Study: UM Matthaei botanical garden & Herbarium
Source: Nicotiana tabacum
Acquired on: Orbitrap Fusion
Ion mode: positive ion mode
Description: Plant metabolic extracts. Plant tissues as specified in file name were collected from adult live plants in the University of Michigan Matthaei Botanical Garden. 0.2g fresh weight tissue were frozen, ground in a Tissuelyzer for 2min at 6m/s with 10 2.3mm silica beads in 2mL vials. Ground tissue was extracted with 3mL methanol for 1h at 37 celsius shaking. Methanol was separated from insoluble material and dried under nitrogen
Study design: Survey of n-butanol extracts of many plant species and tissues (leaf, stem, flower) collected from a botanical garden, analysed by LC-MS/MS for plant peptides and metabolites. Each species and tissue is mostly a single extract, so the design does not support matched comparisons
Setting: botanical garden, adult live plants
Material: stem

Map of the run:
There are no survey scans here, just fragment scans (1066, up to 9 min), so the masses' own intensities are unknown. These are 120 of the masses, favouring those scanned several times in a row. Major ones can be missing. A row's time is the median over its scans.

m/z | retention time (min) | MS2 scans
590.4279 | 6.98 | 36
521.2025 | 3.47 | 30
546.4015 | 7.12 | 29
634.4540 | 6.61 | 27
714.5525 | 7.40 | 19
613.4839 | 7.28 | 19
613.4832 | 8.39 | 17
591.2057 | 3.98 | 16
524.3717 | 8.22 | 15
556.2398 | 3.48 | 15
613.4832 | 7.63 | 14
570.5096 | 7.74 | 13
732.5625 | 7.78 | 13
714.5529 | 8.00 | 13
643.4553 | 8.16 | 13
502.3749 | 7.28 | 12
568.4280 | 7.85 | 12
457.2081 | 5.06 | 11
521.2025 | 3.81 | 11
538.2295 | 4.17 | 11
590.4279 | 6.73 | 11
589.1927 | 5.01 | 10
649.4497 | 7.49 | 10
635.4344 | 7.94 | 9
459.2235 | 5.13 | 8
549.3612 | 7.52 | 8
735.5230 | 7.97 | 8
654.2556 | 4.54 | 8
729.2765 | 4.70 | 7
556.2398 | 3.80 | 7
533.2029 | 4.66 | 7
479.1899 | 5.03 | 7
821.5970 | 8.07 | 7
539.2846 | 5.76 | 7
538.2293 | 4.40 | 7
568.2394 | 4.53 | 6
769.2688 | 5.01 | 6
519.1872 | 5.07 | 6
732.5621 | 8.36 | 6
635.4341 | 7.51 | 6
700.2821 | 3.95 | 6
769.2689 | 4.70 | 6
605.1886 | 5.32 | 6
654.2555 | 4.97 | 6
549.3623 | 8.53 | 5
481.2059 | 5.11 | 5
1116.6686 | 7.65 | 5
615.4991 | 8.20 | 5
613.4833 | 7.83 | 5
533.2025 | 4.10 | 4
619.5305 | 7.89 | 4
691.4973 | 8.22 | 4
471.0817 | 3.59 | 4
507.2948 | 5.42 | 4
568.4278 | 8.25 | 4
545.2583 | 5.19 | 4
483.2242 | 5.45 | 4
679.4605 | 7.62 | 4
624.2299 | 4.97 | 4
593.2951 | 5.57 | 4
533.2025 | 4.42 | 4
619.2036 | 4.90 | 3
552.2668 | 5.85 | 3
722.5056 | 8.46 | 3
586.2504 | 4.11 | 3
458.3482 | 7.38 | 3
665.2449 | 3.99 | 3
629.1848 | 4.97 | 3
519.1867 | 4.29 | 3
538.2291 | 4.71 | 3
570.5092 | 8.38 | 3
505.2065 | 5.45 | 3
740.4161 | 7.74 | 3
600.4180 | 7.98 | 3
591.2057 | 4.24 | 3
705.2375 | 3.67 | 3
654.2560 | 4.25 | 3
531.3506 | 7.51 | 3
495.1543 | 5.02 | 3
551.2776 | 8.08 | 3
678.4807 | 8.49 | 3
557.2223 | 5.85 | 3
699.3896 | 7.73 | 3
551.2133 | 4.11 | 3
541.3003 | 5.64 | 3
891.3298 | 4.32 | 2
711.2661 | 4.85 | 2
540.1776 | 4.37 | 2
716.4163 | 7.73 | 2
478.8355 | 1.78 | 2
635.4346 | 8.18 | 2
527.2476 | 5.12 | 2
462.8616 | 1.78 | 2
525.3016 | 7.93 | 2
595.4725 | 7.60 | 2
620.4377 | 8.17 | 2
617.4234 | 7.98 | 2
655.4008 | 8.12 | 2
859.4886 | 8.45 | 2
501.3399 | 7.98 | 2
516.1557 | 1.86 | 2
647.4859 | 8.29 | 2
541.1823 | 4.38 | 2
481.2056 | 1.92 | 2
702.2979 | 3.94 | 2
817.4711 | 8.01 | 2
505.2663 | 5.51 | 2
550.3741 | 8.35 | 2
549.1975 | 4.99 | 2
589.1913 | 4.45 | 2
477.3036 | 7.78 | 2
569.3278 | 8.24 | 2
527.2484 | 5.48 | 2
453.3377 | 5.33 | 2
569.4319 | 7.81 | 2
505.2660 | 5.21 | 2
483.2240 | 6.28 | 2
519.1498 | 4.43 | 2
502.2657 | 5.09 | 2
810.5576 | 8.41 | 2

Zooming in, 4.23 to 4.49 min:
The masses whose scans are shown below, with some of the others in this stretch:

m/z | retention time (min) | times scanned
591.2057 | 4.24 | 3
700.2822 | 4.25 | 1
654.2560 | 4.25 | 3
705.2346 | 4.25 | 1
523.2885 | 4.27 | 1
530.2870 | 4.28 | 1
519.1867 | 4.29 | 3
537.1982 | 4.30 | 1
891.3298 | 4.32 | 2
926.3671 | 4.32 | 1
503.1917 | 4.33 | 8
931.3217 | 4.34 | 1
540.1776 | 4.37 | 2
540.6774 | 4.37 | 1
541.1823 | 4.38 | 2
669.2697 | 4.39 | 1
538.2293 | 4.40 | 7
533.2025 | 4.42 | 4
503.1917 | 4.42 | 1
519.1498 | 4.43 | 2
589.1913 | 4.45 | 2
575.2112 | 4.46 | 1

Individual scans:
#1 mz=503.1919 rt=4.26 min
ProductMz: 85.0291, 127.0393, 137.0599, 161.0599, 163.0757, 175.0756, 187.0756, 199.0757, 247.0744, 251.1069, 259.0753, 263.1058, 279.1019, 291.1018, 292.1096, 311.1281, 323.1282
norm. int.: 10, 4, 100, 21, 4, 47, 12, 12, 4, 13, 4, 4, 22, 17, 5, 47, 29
Ion formula C26H31O10+; adduct and structure open. Confidence 1.00.
Peaks:
- 85.0291 C4H5O2+
- 137.0599 C8H9O2+
- 161.0599 C10H9O2+
- 175.0756 C11H11O2+
- 187.0756 C12H11O2+
- 199.0757 C13H11O2+
- 251.1069 C17H15O2+
- 263.1058 C18H15O2+
- 279.1019 C18H15O3+
- 291.1018 C19H15O3+
- 311.1281 C19H19O4+
- 323.1282 C20H19O4+

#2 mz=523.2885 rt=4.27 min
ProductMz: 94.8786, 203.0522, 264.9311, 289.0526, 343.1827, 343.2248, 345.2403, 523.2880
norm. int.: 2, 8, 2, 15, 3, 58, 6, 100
C26H44NaO9+; most likely C26H44O9 as [M+Na]+. No structure assigned. Confidence 0.94.
Peaks:
- 203.0522 C6H12NaO6+
- 289.0526 C9H14NaO9+
- 343.2248 C20H32NaO3+
- 345.2403 C20H34NaO3+
- 523.2880 precursor

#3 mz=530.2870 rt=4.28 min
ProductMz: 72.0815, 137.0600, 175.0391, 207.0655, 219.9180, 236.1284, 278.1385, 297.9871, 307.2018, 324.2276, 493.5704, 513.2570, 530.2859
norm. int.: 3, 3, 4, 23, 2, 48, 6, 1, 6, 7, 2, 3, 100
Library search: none. Candidate ion formulas, none certain: C28H40N3O7+, score 0.52; C25H44N3O7S+, score 0.28. Assuming C28H40N3O7+: peaks explained: 324.2276 C17H30N3O3+, 307.2018 C17H27N2O3+, 278.1385 C15H20NO4+, 236.1284 C13H18NO3+, 207.0655 C11H11O4+, 175.0391 C10H7O3+, 137.0600 C8H9O2+, 72.0815 C4H10N+.

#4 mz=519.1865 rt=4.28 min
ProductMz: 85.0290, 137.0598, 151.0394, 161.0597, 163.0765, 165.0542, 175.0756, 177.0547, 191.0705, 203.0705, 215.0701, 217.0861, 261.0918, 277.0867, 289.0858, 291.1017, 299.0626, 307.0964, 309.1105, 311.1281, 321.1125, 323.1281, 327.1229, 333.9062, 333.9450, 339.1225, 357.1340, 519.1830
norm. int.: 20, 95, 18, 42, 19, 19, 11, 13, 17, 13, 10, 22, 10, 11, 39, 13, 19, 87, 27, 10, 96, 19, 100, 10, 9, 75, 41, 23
Ion formula C26H31O11+; adduct and structure open. Confidence 0.98.
Peaks:
- 85.0290 C4H5O2+
- 137.0598 C8H9O2+
- 151.0394 C8H7O3+
- 161.0597 C10H9O2+
- 163.0765 C10H11O2+
- 165.0542 C9H9O3+
- 175.0756 C11H11O2+
- 177.0547 C10H9O3+
- 191.0705 C11H11O3+
- 203.0705 C12H11O3+
- 215.0701 C13H11O3+
- 217.0861 C13H13O3+
- 261.0918 C18H13O2+
- 277.0867 C18H13O3+
- 291.1017 C19H15O3+
- 299.0626 C9H15O11+
- 307.0964 C19H15O4+
- 311.1281 C19H19O4+
- 321.1125 C20H17O4+
- 323.1281 C20H19O4+
- 327.1229 C19H19O5+
- 339.1225 C20H19O5+
- 357.1340 C20H21O6+
- 519.1830 precursor

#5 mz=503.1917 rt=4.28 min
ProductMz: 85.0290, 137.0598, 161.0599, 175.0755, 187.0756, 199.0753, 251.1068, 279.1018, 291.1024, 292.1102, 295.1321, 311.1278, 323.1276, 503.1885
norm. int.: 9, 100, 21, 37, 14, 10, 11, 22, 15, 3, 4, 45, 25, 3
Ion formula C26H31O10+; adduct and structure open. Confidence 1.00.
Peaks:
- 85.0290 C4H5O2+
- 137.0598 C8H9O2+
- 161.0599 C10H9O2+
- 175.0755 C11H11O2+
- 187.0756 C12H11O2+
- 199.0753 C13H11O2+
- 251.1068 C17H15O2+
- 279.1018 C18H15O3+
- 291.1024 C19H15O3+
- 311.1278 C19H19O4+
- 323.1276 C20H19O4+
- 503.1885 precursor

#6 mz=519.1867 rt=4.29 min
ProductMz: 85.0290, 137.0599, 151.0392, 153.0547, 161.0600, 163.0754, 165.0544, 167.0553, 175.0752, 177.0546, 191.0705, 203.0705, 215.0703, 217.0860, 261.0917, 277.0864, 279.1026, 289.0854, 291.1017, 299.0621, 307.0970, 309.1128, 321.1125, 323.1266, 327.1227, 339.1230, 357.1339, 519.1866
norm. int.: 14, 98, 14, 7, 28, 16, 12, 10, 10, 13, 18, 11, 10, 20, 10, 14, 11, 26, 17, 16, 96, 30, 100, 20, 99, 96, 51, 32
Ion formula C26H31O11+; adduct and structure open. Confidence 0.98.
Peaks:
- 85.0290 C4H5O2+
- 137.0599 C8H9O2+
- 151.0392 C8H7O3+
- 153.0547 C8H9O3+
- 161.0600 C10H9O2+
- 163.0754 C10H11O2+
- 165.0544 C9H9O3+
- 167.0553 C5H11O6+
- 175.0752 C11H11O2+
- 177.0546 C10H9O3+
- 191.0705 C11H11O3+
- 203.0705 C12H11O3+
- 215.0703 C13H11O3+
- 217.0860 C13H13O3+
- 261.0917 C18H13O2+
- 277.0864 C18H13O3+
- 279.1026 C18H15O3+
- 291.1017 C19H15O3+
- 299.0621 C9H15O11+
- 307.0970 C19H15O4+
- 309.1128 C19H17O4+
- 321.1125 C20H17O4+
- 327.1227 C19H19O5+
- 339.1230 C20H19O5+
- 357.1339 C20H21O6+
- 519.1866 precursor

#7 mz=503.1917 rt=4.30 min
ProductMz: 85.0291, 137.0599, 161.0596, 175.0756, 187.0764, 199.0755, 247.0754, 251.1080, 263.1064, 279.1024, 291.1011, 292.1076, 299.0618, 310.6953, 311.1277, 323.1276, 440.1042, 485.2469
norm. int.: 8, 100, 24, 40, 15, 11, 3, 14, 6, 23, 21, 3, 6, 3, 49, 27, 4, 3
Ion formula C26H31O10+; adduct and structure open. Confidence 1.00.
Peaks:
- 85.0291 C4H5O2+
- 137.0599 C8H9O2+
- 161.0596 C10H9O2+
- 175.0756 C11H11O2+
- 187.0764 C12H11O2+
- 199.0755 C13H11O2+
- 251.1080 C17H15O2+
- 263.1064 C18H15O2+
- 279.1024 C18H15O3+
- 291.1011 C19H15O3+
- 311.1277 C19H19O4+
- 323.1276 C20H19O4+

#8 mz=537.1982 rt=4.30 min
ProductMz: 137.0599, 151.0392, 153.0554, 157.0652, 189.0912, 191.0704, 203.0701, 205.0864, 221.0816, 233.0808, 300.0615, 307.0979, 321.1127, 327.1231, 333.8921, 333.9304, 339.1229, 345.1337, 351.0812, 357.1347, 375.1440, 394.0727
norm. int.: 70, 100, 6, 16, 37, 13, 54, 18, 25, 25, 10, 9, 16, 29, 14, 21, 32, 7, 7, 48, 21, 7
C26H33O12+; most likely C26H32O12 as [M+H]+. No structure assigned. Confidence 0.97. Class: Lignan glycosides.
Candidates for C26H32O12 [M+H]+, with the chance of each:
- 1-Hydroxypinoresinol 1-O-glucoside, COc1cc(C2OCC3(OC4OC(CO)C(O)C(O)C4O)C(c4ccc(O)c(OC)c4)OCC23)ccc1O: 22%
- COc1cc(C2OCC(C(=O)c3ccc(OC4OC(CO)C(O)C(O)C4O)c(OC)c3)C2CO)ccc1O: 7%
- none of these: 71%
Peaks:
- 137.0599 C8H9O2+
- 151.0392 C8H7O3+
- 153.0554 C8H9O3+
- 157.0652 C11H9O+
- 189.0912 C12H13O2+
- 191.0704 C11H11O3+
- 203.0701 C12H11O3+
- 205.0864 C12H13O3+
- 221.0816 C12H13O4+
- 233.0808 C13H13O4+
- 327.1231 C19H19O5+
- 339.1229 C20H19O5+
- 345.1337 C19H21O6+
- 357.1347 C20H21O6+
- 375.1440 C20H23O7+

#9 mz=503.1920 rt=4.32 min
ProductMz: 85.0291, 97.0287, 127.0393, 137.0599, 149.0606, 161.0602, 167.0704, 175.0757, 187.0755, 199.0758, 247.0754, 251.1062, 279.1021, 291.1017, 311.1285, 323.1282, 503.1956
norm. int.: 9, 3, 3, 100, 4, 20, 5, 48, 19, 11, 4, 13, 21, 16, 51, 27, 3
Ion formula C26H31O10+; adduct and structure open. Confidence 1.00.
Peaks:
- 85.0291 C4H5O2+
- 137.0599 C8H9O2+
- 149.0606 C9H9O2+
- 161.0602 C10H9O2+
- 167.0704 C9H11O3+
- 175.0757 C11H11O2+
- 187.0755 C12H11O2+
- 199.0758 C13H11O2+
- 251.1062 C17H15O2+
- 279.1021 C18H15O3+
- 291.1017 C19H15O3+
- 311.1285 C19H19O4+
- 323.1282 C20H19O4+
- 503.1956 precursor

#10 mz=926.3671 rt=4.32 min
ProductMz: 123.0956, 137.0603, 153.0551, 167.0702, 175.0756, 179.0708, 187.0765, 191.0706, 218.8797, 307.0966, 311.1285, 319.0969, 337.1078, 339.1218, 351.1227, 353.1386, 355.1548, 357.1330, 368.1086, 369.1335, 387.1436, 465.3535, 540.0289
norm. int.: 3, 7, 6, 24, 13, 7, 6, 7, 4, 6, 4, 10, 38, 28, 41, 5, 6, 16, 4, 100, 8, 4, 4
C43H60NO21+; most likely C43H56O21 as [M+NH4]+. No structure assigned. Confidence 0.93.
Peaks:
- 137.0603 C8H9O2+
- 153.0551 C8H9O3+
- 167.0702 C9H11O3+
- 175.0756 C11H11O2+
- 179.0708 C10H11O3+
- 187.0765 C12H11O2+
- 191.0706 C11H11O3+
- 307.0966 C19H15O4+
- 311.1285 C19H19O4+
- 319.0969 C20H15O4+
- 337.1078 C20H17O5+
- 339.1218 C20H19O5+
- 351.1227 C21H19O5+
- 353.1386 C21H21O5+
- 355.1548 C21H23O5+
- 357.1330 C20H21O6+
- 368.1086 C27H14NO+
- 369.1335 C21H21O6+
- 387.1436 C21H23O7+
- 465.3535 C35H45+
- 540.0289 C20H14NO17+

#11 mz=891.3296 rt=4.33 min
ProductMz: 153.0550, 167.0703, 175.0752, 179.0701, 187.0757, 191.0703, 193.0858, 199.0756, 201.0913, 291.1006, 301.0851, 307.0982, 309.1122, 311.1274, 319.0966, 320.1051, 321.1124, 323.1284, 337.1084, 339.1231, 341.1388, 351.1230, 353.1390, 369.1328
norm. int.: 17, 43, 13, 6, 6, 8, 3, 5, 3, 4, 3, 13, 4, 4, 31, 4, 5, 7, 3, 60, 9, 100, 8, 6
Appears at about the same time as scan 10, and the two masses fit one molecule, C43H56O21, as [M+NH4]+ there and [M+H-H2O]+ here. The ion is then C43H55O20+.
Peaks:
- 153.0550 C8H9O3+
- 167.0703 C9H11O3+
- 175.0752 C11H11O2+
- 179.0701 C10H11O3+
- 187.0757 C12H11O2+
- 191.0703 C11H11O3+
- 199.0756 C13H11O2+
- 291.1006 C19H15O3+
- 307.0982 C19H15O4+
- 309.1122 C19H17O4+
- 319.0966 C20H15O4+
- 321.1124 C20H17O4+
- 323.1284 C20H19O4+
- 339.1231 C20H19O5+
- 341.1388 C20H21O5+
- 351.1230 C21H19O5+
- 353.1390 C21H21O5+
- 369.1328 C21H21O6+

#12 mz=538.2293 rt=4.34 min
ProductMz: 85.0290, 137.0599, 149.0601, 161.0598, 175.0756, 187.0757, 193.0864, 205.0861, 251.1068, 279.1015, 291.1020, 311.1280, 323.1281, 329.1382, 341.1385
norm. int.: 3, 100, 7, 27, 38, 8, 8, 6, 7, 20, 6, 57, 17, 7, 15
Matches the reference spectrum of Dehydrodiconiferyl alcohol 4-O-beta-D-glucopyranoside. Formula C26H32O11, ion [M+NH4]+, structure COc1cc(C2Oc3c(OC)cc(C=CCO)cc3C2CO)ccc1OC1OC(CO)C(O)C(O)C1O. A positional isomer or stereoisomer could give the same spectrum. Compound class: 2-arylbenzofuran flavonoids.
Peaks:
- 85.0290 C4H5O2+
- 137.0599 C8H9O2+
- 149.0601 C9H9O2+
- 161.0598 C10H9O2+
- 175.0756 C11H11O2+
- 187.0757 C12H11O2+
- 193.0864 C11H13O3+
- 205.0861 C12H13O3+
- 251.1068 C17H15O2+
- 279.1015 C18H15O3+
- 291.1020 C19H15O3+
- 311.1280 C19H19O4+
- 329.1382 C19H21O5+
- 341.1385 C20H21O5+

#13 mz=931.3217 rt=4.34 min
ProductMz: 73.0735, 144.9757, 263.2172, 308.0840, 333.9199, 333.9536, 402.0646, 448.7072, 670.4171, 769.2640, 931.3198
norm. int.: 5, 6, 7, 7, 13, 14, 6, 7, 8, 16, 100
Appears at about the same time as scan 10, and together they fit one molecule, C43H56O21, as [M+NH4]+ there and [M+Na]+ here. So this ion is probably C43H56NaO21+.

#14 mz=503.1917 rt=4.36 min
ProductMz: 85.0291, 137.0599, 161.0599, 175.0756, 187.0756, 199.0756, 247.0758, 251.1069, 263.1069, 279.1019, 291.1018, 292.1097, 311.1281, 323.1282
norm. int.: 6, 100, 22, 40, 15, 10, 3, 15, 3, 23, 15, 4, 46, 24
Ion formula C26H31O10+; adduct and structure open. Confidence 1.00.
Peaks:
- 85.0291 C4H5O2+
- 137.0599 C8H9O2+
- 161.0599 C10H9O2+
- 175.0756 C11H11O2+
- 187.0756 C12H11O2+
- 199.0756 C13H11O2+
- 251.1069 C17H15O2+
- 279.1019 C18H15O3+
- 291.1018 C19H15O3+
- 311.1281 C19H19O4+
- 323.1282 C20H19O4+

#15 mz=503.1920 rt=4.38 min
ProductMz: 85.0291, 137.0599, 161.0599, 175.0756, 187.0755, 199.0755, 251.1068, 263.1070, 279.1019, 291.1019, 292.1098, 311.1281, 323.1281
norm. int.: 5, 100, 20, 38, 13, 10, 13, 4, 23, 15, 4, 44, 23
Ion formula C26H31O10+; adduct and structure open. Confidence 1.00.
Peaks:
- 85.0291 C4H5O2+
- 137.0599 C8H9O2+
- 161.0599 C10H9O2+
- 175.0756 C11H11O2+
- 187.0755 C12H11O2+
- 199.0755 C13H11O2+
- 251.1068 C17H15O2+
- 279.1019 C18H15O3+
- 291.1019 C19H15O3+
- 311.1281 C19H19O4+
- 323.1281 C20H19O4+

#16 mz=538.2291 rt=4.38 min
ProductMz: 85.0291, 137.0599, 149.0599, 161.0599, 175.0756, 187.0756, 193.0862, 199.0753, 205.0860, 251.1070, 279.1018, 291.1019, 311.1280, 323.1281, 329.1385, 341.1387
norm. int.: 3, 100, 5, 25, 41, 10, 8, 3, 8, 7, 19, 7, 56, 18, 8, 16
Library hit: Dehydrodiconiferyl alcohol 4-O-beta-D-glucopyranoside; C26H32O11; [M+NH4]+; COc1cc(C2Oc3c(OC)cc(C=CCO)cc3C2CO)ccc1OC1OC(CO)C(O)C(O)C1O. Stereochemistry is not determined. Compound class: Phenylpropanoids and polyketides > 2-arylbenzofuran flavonoids.
Peaks:
- 85.0291 C4H5O2+
- 137.0599 C8H9O2+
- 149.0599 C9H9O2+
- 161.0599 C10H9O2+
- 175.0756 C11H11O2+
- 187.0756 C12H11O2+
- 193.0862 C11H13O3+
- 199.0753 C13H11O2+
- 205.0860 C12H13O3+
- 251.1070 C17H15O2+
- 279.1018 C18H15O3+
- 291.1019 C19H15O3+
- 311.1280 C19H19O4+
- 329.1385 C19H21O5+
- 341.1387 C20H21O5+

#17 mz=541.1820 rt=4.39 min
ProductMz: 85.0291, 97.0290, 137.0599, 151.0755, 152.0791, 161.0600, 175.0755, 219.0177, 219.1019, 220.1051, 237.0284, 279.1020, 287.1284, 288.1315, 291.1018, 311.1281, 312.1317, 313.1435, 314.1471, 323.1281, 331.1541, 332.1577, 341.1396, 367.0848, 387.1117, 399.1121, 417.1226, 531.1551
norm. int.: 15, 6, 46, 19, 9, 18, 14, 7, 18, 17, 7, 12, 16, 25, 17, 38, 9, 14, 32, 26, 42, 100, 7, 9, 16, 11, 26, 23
Best ion formula, uncertain: C30H30NaO8+. This ion alone may not settle the call. Confidence 0.51.
Peaks:
- 85.0291 C4H5O2+
- 97.0290 C5H5O2+
- 137.0599 C8H9O2+
- 151.0755 C9H11O2+
- 161.0600 C10H9O2+
- 175.0755 C11H11O2+
- 219.1019 C13H15O3+
- 279.1020 C18H15O3+
- 287.1284 C17H19O4+
- 291.1018 C19H15O3+
- 311.1281 C19H19O4+
- 313.1435 C19H21O4+
- 323.1281 C20H19O4+
- 331.1541 C19H23O5+
- 332.1577 C26H20+•
- 341.1396 C20H21O5+

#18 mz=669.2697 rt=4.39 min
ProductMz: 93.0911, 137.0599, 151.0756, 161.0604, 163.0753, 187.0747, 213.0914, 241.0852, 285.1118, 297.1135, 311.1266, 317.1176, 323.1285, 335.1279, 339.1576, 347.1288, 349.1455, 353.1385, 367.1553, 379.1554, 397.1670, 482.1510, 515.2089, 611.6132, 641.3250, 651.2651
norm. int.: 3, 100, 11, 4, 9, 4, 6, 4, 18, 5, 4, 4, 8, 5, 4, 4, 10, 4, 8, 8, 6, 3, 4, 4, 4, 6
Best ion formula, uncertain: C39H41O10+. Confidence 0.78.
Peaks:
- 137.0599 C8H9O2+
- 151.0756 C9H11O2+
- 161.0604 C10H9O2+
- 163.0753 C10H11O2+
- 187.0747 C12H11O2+
- 213.0914 C14H13O2+
- 285.1118 C17H17O4+
- 297.1135 C18H17O4+
- 317.1176 C21H17O3+
- 323.1285 C20H19O4+
- 335.1279 C21H19O4+
- 349.1455 C22H21O4+
- 353.1385 C21H21O5+
- 367.1553 C22H23O5+
- 379.1554 C23H23O5+
- 397.1670 C23H25O6+
- 515.2089 C31H31O7+

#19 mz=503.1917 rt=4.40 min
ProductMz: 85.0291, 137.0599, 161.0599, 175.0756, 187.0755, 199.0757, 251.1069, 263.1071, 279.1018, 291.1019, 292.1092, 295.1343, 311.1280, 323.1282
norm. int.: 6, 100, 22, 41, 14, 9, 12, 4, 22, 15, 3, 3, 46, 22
Ion formula C26H31O10+; adduct and structure open. Confidence 1.00.
Peaks:
- 85.0291 C4H5O2+
- 137.0599 C8H9O2+
- 161.0599 C10H9O2+
- 175.0756 C11H11O2+
- 187.0755 C12H11O2+
- 199.0757 C13H11O2+
- 251.1069 C17H15O2+
- 279.1018 C18H15O3+
- 291.1019 C19H15O3+
- 311.1280 C19H19O4+
- 323.1282 C20H19O4+

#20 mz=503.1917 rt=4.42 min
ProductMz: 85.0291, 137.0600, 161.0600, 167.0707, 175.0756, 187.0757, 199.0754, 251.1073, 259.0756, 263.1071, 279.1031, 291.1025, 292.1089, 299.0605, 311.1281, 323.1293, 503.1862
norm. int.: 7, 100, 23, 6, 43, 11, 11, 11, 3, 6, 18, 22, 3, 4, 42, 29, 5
Ion formula C26H31O10+; adduct and structure open. Confidence 1.00.
Peaks:
- 85.0291 C4H5O2+
- 137.0600 C8H9O2+
- 161.0600 C10H9O2+
- 167.0707 C9H11O3+
- 175.0756 C11H11O2+
- 187.0757 C12H11O2+
- 199.0754 C13H11O2+
- 251.1073 C17H15O2+
- 263.1071 C18H15O2+
- 279.1031 C18H15O3+
- 291.1025 C19H15O3+
- 311.1281 C19H19O4+
- 323.1293 C20H19O4+
- 503.1862 precursor

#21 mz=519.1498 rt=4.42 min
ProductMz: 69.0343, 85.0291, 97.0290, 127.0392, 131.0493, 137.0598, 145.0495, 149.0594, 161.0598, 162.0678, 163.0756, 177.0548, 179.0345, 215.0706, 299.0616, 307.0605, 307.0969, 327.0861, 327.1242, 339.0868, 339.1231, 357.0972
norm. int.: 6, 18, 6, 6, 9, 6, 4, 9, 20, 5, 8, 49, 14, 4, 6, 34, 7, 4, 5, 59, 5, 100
C25H27O12+; most likely C25H26O12 as [M+H]+. No structure assigned. Confidence 0.85. Class: Coumarinolignans.
Peaks:
- 69.0343 C4H5O+
- 85.0291 C4H5O2+
- 97.0290 C5H5O2+
- 127.0392 C6H7O3+
- 131.0493 C9H7O+
- 137.0598 C8H9O2+
- 149.0594 C9H9O2+
- 161.0598 C10H9O2+
- 163.0756 C10H11O2+
- 177.0548 C10H9O3+
- 179.0345 C9H7O4+
- 299.0616 C9H15O11+
- 307.0605 C18H11O5+
- 307.0969 C19H15O4+
- 327.1242 C19H19O5+
- 339.0868 C19H15O6+
- 339.1231 C20H19O5+
- 357.0972 C19H17O7+

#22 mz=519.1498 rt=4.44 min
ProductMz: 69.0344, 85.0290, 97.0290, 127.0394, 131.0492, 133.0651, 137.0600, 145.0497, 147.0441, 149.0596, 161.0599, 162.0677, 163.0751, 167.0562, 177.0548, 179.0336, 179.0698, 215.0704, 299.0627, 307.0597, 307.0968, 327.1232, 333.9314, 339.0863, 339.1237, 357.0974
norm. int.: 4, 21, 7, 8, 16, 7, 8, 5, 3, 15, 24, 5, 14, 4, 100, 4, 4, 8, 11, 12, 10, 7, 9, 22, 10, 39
Best ion formula, uncertain: C23H28NaO12+. Confidence 0.51.
Peaks:
- 69.0344 C4H5O+
- 85.0290 C4H5O2+
- 97.0290 C5H5O2+
- 127.0394 C6H7O3+
- 131.0492 C9H7O+
- 133.0651 C9H9O+
- 137.0600 C8H9O2+
- 145.0497 C6H9O4+
- 149.0596 C9H9O2+
- 161.0599 C10H9O2+
- 163.0751 C10H11O2+
- 167.0562 C5H11O6+
- 177.0548 C10H9O3+
- 179.0336 C9H7O4+
- 179.0698 C10H11O3+
- 215.0704 C13H11O3+
- 299.0627 C9H15O11+
- 307.0597 C16H12NaO5+
- 327.1232 C19H19O5+
- 339.0863 C17H16NaO6+
- 339.1237 C20H19O5+
- 357.0974 C19H17O7+

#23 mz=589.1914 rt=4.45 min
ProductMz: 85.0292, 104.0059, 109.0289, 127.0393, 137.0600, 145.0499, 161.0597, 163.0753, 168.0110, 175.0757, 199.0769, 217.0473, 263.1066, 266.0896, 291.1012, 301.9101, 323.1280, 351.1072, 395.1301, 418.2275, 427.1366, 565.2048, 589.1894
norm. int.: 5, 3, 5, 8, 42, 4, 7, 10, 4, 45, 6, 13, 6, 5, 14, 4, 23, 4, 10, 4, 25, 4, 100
C27H34NaO13+; most likely C27H34O13 as [M+Na]+. No structure assigned. A better scan would help confirm this. Confidence 0.89.
Peaks:
- 85.0292 C4H5O2+
- 109.0289 C6H5O2+
- 127.0393 C6H7O3+
- 137.0600 C8H9O2+
- 145.0499 C6H9O4+
- 161.0597 C10H9O2+
- 163.0753 C10H11O2+
- 175.0757 C11H11O2+
- 217.0473 C10H10NaO4+
- 263.1066 C18H15O2+
- 323.1280 C20H19O4+
- 395.1301 C17H24NaO9+
- 427.1366 C21H24NaO8+
- 589.1894 precursor

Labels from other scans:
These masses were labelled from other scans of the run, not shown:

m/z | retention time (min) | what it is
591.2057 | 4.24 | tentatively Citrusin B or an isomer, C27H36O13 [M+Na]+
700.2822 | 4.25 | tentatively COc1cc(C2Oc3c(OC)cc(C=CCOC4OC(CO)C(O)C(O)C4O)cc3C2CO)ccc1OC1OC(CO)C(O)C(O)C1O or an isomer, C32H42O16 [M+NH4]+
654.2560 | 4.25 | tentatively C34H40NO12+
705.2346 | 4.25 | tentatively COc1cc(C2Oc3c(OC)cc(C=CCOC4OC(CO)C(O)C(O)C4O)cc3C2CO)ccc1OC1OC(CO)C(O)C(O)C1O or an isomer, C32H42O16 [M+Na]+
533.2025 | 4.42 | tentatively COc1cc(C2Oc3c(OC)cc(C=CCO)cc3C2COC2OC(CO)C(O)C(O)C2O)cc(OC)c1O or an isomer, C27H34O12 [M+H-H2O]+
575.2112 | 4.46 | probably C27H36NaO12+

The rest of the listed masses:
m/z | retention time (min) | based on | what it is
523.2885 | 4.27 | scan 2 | probably C26H44O9 [M+Na]+
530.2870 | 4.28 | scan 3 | unknown
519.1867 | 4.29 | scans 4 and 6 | C26H31O11+
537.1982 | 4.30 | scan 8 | probably C26H32O12 [M+H]+
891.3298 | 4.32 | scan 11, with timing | probably [M+H-H2O]+ of the molecule that gives 926.3671 (C43H56O21)
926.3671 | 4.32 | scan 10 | probably C43H56O21 [M+NH4]+
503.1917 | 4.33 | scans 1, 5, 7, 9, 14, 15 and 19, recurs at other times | C26H31O10+ (perhaps background, or a peak's tail)
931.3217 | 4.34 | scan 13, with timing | probably [M+Na]+ of the molecule that gives 926.3671 (C43H56O21)
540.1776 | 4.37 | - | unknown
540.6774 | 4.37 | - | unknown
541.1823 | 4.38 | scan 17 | tentatively C30H30NaO8+
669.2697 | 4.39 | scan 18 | tentatively C39H41O10+
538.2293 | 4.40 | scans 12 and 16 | putatively Dehydrodiconiferyl alcohol 4-O-beta-D-glucopyranoside or an isomer, C26H32O11 [M+NH4]+
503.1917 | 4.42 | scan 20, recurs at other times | C26H31O10+ (perhaps background, or a peak's tail)
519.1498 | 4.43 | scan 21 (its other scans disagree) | probably C25H26O12 [M+H]+
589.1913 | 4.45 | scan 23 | probably C27H34O13 [M+Na]+

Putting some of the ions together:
- At 4.32 min, 3 masses probably come from one molecule, C43H56O21: 926.3671 [M+NH4]+, 931.3217 [M+Na]+ and 891.3298 [M+H-H2O]+.